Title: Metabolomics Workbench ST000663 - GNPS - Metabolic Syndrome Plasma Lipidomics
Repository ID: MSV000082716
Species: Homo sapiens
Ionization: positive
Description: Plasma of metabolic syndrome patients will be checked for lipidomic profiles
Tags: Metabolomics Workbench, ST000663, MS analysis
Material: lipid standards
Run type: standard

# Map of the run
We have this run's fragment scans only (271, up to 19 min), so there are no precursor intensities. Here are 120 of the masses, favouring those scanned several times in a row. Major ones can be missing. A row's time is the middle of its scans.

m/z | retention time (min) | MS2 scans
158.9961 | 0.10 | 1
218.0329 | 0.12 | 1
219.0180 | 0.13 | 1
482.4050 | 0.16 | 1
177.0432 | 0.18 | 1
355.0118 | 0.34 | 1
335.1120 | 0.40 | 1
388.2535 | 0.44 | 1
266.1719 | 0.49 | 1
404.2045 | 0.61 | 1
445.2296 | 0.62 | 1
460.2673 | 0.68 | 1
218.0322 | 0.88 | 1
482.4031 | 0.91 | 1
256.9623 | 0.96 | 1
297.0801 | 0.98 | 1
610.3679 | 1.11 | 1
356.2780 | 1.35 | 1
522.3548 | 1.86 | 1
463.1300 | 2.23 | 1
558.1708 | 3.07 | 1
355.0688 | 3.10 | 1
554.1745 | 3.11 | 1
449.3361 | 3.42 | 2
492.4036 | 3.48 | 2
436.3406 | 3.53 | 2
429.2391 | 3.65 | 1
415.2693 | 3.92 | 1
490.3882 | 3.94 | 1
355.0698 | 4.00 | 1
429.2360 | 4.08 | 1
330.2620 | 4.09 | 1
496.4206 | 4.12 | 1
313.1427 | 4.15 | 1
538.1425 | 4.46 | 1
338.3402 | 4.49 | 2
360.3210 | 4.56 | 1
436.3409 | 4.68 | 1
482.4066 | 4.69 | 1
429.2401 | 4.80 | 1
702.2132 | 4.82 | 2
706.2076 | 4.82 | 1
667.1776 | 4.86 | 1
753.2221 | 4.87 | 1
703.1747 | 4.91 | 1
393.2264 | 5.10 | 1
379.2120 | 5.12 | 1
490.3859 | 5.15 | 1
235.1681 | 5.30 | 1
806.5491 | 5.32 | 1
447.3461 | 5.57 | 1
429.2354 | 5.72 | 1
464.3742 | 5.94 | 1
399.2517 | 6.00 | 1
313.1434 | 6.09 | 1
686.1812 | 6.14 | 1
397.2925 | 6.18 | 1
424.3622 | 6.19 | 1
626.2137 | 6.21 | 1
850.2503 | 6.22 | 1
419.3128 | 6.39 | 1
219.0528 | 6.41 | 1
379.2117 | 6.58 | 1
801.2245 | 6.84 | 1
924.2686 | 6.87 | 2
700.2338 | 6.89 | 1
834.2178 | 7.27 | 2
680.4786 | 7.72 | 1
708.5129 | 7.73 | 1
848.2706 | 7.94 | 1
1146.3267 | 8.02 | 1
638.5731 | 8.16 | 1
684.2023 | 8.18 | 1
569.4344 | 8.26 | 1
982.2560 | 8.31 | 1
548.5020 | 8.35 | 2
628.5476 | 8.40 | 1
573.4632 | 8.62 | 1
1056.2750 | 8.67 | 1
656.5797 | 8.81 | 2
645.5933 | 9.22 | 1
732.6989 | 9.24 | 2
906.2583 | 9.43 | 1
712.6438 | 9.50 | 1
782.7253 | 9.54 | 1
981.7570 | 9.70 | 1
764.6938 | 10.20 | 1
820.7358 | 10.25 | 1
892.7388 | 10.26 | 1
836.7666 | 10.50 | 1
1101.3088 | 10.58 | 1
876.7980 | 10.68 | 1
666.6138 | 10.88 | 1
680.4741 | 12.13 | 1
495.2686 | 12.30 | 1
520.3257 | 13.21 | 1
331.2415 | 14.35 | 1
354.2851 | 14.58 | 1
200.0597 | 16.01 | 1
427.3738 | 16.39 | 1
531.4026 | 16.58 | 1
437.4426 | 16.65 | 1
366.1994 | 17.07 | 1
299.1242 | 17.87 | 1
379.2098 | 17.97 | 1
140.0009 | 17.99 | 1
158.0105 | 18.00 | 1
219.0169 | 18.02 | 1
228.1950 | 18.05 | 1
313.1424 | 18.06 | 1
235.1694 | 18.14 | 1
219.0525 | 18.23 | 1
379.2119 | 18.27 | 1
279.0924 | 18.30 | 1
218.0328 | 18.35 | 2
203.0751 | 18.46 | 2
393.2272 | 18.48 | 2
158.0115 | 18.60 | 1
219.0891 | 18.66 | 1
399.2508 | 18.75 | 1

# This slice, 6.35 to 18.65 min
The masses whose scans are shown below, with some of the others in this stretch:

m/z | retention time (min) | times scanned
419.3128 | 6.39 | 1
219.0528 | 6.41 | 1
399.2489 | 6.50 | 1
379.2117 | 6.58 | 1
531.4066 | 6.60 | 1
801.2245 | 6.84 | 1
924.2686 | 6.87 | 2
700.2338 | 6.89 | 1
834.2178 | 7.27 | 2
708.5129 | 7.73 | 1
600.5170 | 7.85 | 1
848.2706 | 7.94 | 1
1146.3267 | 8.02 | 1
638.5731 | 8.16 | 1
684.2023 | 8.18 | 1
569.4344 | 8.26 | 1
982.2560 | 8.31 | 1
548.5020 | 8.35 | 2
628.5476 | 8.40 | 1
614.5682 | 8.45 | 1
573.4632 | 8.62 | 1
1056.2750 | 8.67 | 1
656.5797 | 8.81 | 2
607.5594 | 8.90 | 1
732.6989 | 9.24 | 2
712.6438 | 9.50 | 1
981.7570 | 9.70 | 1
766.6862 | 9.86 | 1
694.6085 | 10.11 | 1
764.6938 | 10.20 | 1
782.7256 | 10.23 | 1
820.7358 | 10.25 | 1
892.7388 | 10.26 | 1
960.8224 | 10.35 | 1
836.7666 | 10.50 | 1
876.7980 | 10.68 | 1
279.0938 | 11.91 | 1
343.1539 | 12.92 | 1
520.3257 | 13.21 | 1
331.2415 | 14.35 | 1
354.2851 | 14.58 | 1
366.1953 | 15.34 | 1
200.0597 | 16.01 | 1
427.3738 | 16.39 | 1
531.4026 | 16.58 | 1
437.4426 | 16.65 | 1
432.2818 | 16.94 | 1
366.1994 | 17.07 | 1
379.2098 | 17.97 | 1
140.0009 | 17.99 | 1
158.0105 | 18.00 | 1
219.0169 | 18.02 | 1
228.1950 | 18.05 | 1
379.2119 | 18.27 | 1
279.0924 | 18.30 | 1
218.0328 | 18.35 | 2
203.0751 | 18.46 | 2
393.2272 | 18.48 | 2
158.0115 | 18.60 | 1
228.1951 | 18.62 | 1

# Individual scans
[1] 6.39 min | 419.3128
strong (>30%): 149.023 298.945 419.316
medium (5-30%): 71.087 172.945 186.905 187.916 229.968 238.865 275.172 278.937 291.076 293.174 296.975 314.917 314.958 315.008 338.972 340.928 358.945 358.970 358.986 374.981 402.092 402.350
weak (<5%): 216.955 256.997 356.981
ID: Tentative composition C26H43O4+.

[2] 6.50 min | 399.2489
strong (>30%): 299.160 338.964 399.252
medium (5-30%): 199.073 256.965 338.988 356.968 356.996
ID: Tentative composition C18H40O7P+.

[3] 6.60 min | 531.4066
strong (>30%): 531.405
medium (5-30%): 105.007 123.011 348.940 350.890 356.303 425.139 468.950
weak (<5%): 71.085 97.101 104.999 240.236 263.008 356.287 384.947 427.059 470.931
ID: Tentatively Didodecyl 3,3'-sulphinylbispropionate, CCCCCCCCCCCCOC(=O)CC[S+]([O-])CCC(=O)OCCCCCCCCCCCC or a related isomer (C30H58O5S, [M+H]+).

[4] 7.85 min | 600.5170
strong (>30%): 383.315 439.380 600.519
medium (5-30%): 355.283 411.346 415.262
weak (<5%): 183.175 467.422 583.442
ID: [M+NH4]+ of TG 32:0, C35H66O6 (rule-based lipid annotation).
Annotated peaks: 355.283 C21H39O4+ | 383.315 C23H43O4+ | 411.346 C25H47O4+ | 439.380 C27H51O4+ | 467.422 C33H55O+ | 600.519 C35H70NO6+ (precursor)

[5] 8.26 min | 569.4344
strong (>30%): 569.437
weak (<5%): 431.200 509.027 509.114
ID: Tentative composition C35H62KO3+. Another ion of the same compound would help confirm this.

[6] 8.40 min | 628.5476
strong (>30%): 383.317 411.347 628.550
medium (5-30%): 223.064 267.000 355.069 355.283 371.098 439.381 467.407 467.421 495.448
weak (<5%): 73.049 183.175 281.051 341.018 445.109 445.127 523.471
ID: [M+NH4]+ of TG 34:0, C37H70O6 (rule-based lipid annotation). Only the total of carbons and double bonds is known.
Annotated peaks: 355.283 C21H39O4+ | 383.317 C23H43O4+ | 411.347 C25H47O4+ | 439.381 C27H51O4+ | 467.407 C29H55O4+ | 523.471 C33H63O4+ | 628.550 C37H74NO6+ (precursor)

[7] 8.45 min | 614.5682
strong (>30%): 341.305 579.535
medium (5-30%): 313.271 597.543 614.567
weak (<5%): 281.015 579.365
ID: Level 3: DG 16:0_18:0 | C37H72O5 | [M+NH4]+.
Annotated peaks: 313.271 C19H37O3+ | 341.305 C21H41O3+ | 579.535 C37H71O4+ (loss of H2O + NH3) | 597.543 C37H73O5+ (loss of NH3) | 614.567 C37H76NO5+ (precursor)

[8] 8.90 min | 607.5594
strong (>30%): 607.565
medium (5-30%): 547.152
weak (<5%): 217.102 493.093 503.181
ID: Tentative composition C39H75O4+. This scan alone may not settle the call.

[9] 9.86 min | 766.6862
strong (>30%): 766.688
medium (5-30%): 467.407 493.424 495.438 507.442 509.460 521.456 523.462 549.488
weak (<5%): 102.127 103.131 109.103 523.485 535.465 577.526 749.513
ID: Composition C47H92NO6+; not identified further. Confidence 1.00. Likely class: Glycerolipids.
Annotated peaks: 467.407 C29H55O4+ | 493.424 C31H57O4+ | 495.438 C31H59O4+ | 507.442 C32H59O4+ | 509.460 C32H61O4+ | 521.456 C33H61O4+ | 549.488 C35H65O4+ | 766.688 C47H92NO6+ (precursor)

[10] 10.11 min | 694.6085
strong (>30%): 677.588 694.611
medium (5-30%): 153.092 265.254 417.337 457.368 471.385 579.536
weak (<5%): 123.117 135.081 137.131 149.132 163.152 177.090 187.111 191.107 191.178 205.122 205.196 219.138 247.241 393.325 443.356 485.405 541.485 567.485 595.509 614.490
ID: Losses from the precursor: NH3 to 677.588. By mass alone: 123.117 C9H15+. Ranked ion formulas (unconfirmed): C46H80NO3+ 0.41.

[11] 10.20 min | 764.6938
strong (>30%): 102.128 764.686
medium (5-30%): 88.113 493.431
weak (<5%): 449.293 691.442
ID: By mass alone: 102.128 C6H16N+, 88.113 C5H14N+.

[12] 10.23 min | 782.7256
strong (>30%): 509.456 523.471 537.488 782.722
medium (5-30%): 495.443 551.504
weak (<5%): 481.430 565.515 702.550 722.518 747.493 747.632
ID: Tentative composition C48H96NO6+.
Annotated peaks: 495.443 C31H59O4+ | 509.456 C32H61O4+ | 523.471 C33H63O4+ | 537.488 C34H65O4+ | 551.504 C35H67O4+ | 565.515 C36H69O4+ | 782.722 C48H96NO6+ (precursor)

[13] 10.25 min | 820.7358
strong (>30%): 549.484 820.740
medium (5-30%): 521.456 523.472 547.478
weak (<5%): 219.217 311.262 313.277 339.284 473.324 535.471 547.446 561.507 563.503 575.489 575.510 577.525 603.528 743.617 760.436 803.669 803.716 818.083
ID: Composition C51H98NO6+; not identified further. Confidence 1.00.
Annotated peaks: 521.456 C33H61O4+ | 523.472 C33H63O4+ | 535.471 C34H63O4+ | 549.484 C35H65O4+ | 561.507 C33H69O6+ | 803.716 C51H95O6+ (loss of NH3) | 820.740 C51H98NO6+ (precursor)

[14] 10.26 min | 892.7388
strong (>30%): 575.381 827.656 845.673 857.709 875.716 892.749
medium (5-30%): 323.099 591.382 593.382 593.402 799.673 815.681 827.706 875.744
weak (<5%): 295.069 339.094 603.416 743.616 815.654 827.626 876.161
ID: Tentative composition C55H99NNaO6+. Another ion of the same compound would help confirm this.

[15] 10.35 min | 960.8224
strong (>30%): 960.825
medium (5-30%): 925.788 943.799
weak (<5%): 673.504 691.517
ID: Tentative composition C57H111NNaO8+. Another ion of the same compound would help confirm this. Confidence 0.59.
Annotated peaks: 691.517 C39H72NaO8+ | 943.799 C57H108NaO8+ (loss of NH3) | 960.825 C57H111NNaO8+ (precursor)

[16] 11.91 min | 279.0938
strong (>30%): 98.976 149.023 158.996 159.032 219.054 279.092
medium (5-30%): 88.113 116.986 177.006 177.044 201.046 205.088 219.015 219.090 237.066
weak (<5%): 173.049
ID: Composition C18H16OP+; not identified further. Much of the strong signal is not assigned to this ion.

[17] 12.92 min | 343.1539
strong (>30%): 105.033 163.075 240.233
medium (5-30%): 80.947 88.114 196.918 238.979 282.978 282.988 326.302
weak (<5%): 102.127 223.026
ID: Tentatively Di(propylene glycol) dibenzoate, CC(COCC(C)OC(=O)c1ccccc1)OC(=O)c1ccccc1 (C20H22O5, [M+H]+). Confidence 0.60.
Annotated peaks: 105.033 C7H5O+ | 163.075 C10H11O2+
Structure candidates for C20H22O5 [M+H]+, most likely first: 60% Di(propylene glycol) dibenzoate, CC(COCC(C)OC(=O)c1ccccc1)OC(=O)c1ccccc1 | 5% 3-(3-benzoyloxypropoxy)propyl benzoate, O=C(OCCCOCCCOC(=O)c1ccccc1)c1ccccc1 | 4% 2-(2-benzoyloxypropoxy)propyl benzoate, CC(COC(=O)c1ccccc1)OCC(C)OC(=O)c1ccccc1 | 31% something else

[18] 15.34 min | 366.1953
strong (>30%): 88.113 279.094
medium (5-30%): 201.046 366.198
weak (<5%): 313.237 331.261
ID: Ranked ion formulas (unconfirmed): C25H24N3+ 0.52. If C25H24N3+: peaks explained: 279.094 C20H11N2+, 88.113 C5H14N+.

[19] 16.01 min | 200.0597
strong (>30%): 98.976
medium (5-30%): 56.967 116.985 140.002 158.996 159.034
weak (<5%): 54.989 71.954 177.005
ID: Reads as calcium adduct ion (CaC7H14NO3+). Confidence 0.58.

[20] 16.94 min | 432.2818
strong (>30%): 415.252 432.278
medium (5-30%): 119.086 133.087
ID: By mass alone: 119.086 C9H11+.

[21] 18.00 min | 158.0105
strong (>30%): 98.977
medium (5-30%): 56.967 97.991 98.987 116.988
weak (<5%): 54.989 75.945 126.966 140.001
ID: Reads as inorganic or metal-containing ion. Confidence 0.80.

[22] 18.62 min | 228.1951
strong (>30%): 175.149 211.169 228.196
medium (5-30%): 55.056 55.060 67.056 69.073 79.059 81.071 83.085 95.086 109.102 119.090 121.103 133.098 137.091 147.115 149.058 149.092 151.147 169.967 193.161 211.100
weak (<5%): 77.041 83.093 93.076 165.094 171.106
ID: Composition C13H26NO2+; not identified further. Confidence 1.00.
Annotated peaks: 81.071 C6H9+ | 83.085 C6H11+ | 95.086 C7H11+ | 109.102 C8H13+ | 175.149 C13H19+ (loss of 2 H2O + NH3) | 211.169 C13H23O2+ (loss of NH3) | 228.196 C13H26NO2+ (precursor)

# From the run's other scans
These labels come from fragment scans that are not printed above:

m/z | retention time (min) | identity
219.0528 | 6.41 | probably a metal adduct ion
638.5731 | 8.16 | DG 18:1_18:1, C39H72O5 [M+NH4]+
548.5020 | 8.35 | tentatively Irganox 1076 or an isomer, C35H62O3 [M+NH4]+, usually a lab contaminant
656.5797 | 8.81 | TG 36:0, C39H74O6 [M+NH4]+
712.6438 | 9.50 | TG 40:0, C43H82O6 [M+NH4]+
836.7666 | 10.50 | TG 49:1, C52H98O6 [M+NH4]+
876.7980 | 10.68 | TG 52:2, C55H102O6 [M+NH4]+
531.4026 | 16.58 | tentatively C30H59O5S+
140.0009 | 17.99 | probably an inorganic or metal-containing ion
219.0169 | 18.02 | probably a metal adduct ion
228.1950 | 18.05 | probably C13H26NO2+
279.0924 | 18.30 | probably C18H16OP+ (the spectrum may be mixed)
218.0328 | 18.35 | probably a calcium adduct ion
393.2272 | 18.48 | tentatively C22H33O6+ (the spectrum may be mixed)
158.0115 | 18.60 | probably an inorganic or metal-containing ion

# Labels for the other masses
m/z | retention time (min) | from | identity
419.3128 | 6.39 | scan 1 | tentatively C26H43O4+
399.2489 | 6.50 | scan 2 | tentatively C18H40O7P+
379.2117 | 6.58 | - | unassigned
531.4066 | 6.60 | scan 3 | tentatively Didodecyl 3,3'-sulphinylbispropionate or an isomer, C30H58O5S [M+H]+, usually a lab contaminant
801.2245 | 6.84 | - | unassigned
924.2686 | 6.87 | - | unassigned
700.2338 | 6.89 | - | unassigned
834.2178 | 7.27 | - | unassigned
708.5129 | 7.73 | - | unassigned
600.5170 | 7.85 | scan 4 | TG 32:0, C35H66O6 [M+NH4]+
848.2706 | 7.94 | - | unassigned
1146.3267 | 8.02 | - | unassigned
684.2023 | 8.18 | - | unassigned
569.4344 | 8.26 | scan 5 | tentatively C35H62KO3+
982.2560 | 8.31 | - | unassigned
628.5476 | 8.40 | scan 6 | TG 34:0, C37H70O6 [M+NH4]+
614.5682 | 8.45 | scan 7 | DG 16:0_18:0, C37H72O5 [M+NH4]+
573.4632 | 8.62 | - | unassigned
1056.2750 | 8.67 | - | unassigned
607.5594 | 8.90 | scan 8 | tentatively C39H75O4+
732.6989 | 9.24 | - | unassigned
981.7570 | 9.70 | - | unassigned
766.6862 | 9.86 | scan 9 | C47H92NO6+
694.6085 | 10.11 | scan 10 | unassigned
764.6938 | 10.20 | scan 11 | unassigned
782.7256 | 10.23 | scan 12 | tentatively C48H96NO6+
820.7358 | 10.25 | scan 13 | C51H98NO6+
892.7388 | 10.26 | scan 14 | tentatively C55H99NNaO6+
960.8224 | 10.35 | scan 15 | tentatively C57H111NNaO8+
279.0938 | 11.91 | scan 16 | probably C18H16OP+ (the spectrum may be mixed)
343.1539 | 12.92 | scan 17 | tentatively Di(propylene glycol) dibenzoate, C20H22O5 [M+H]+, usually a lab contaminant
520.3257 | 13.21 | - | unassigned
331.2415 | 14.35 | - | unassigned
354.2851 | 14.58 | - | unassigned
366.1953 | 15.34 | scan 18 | unassigned
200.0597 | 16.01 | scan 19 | probably a calcium adduct ion
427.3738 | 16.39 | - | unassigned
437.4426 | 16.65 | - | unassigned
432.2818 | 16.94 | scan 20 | unassigned
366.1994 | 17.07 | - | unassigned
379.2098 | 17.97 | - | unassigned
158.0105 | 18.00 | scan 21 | probably an inorganic or metal-containing ion
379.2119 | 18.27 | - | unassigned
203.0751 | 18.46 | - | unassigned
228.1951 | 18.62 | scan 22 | C13H26NO2+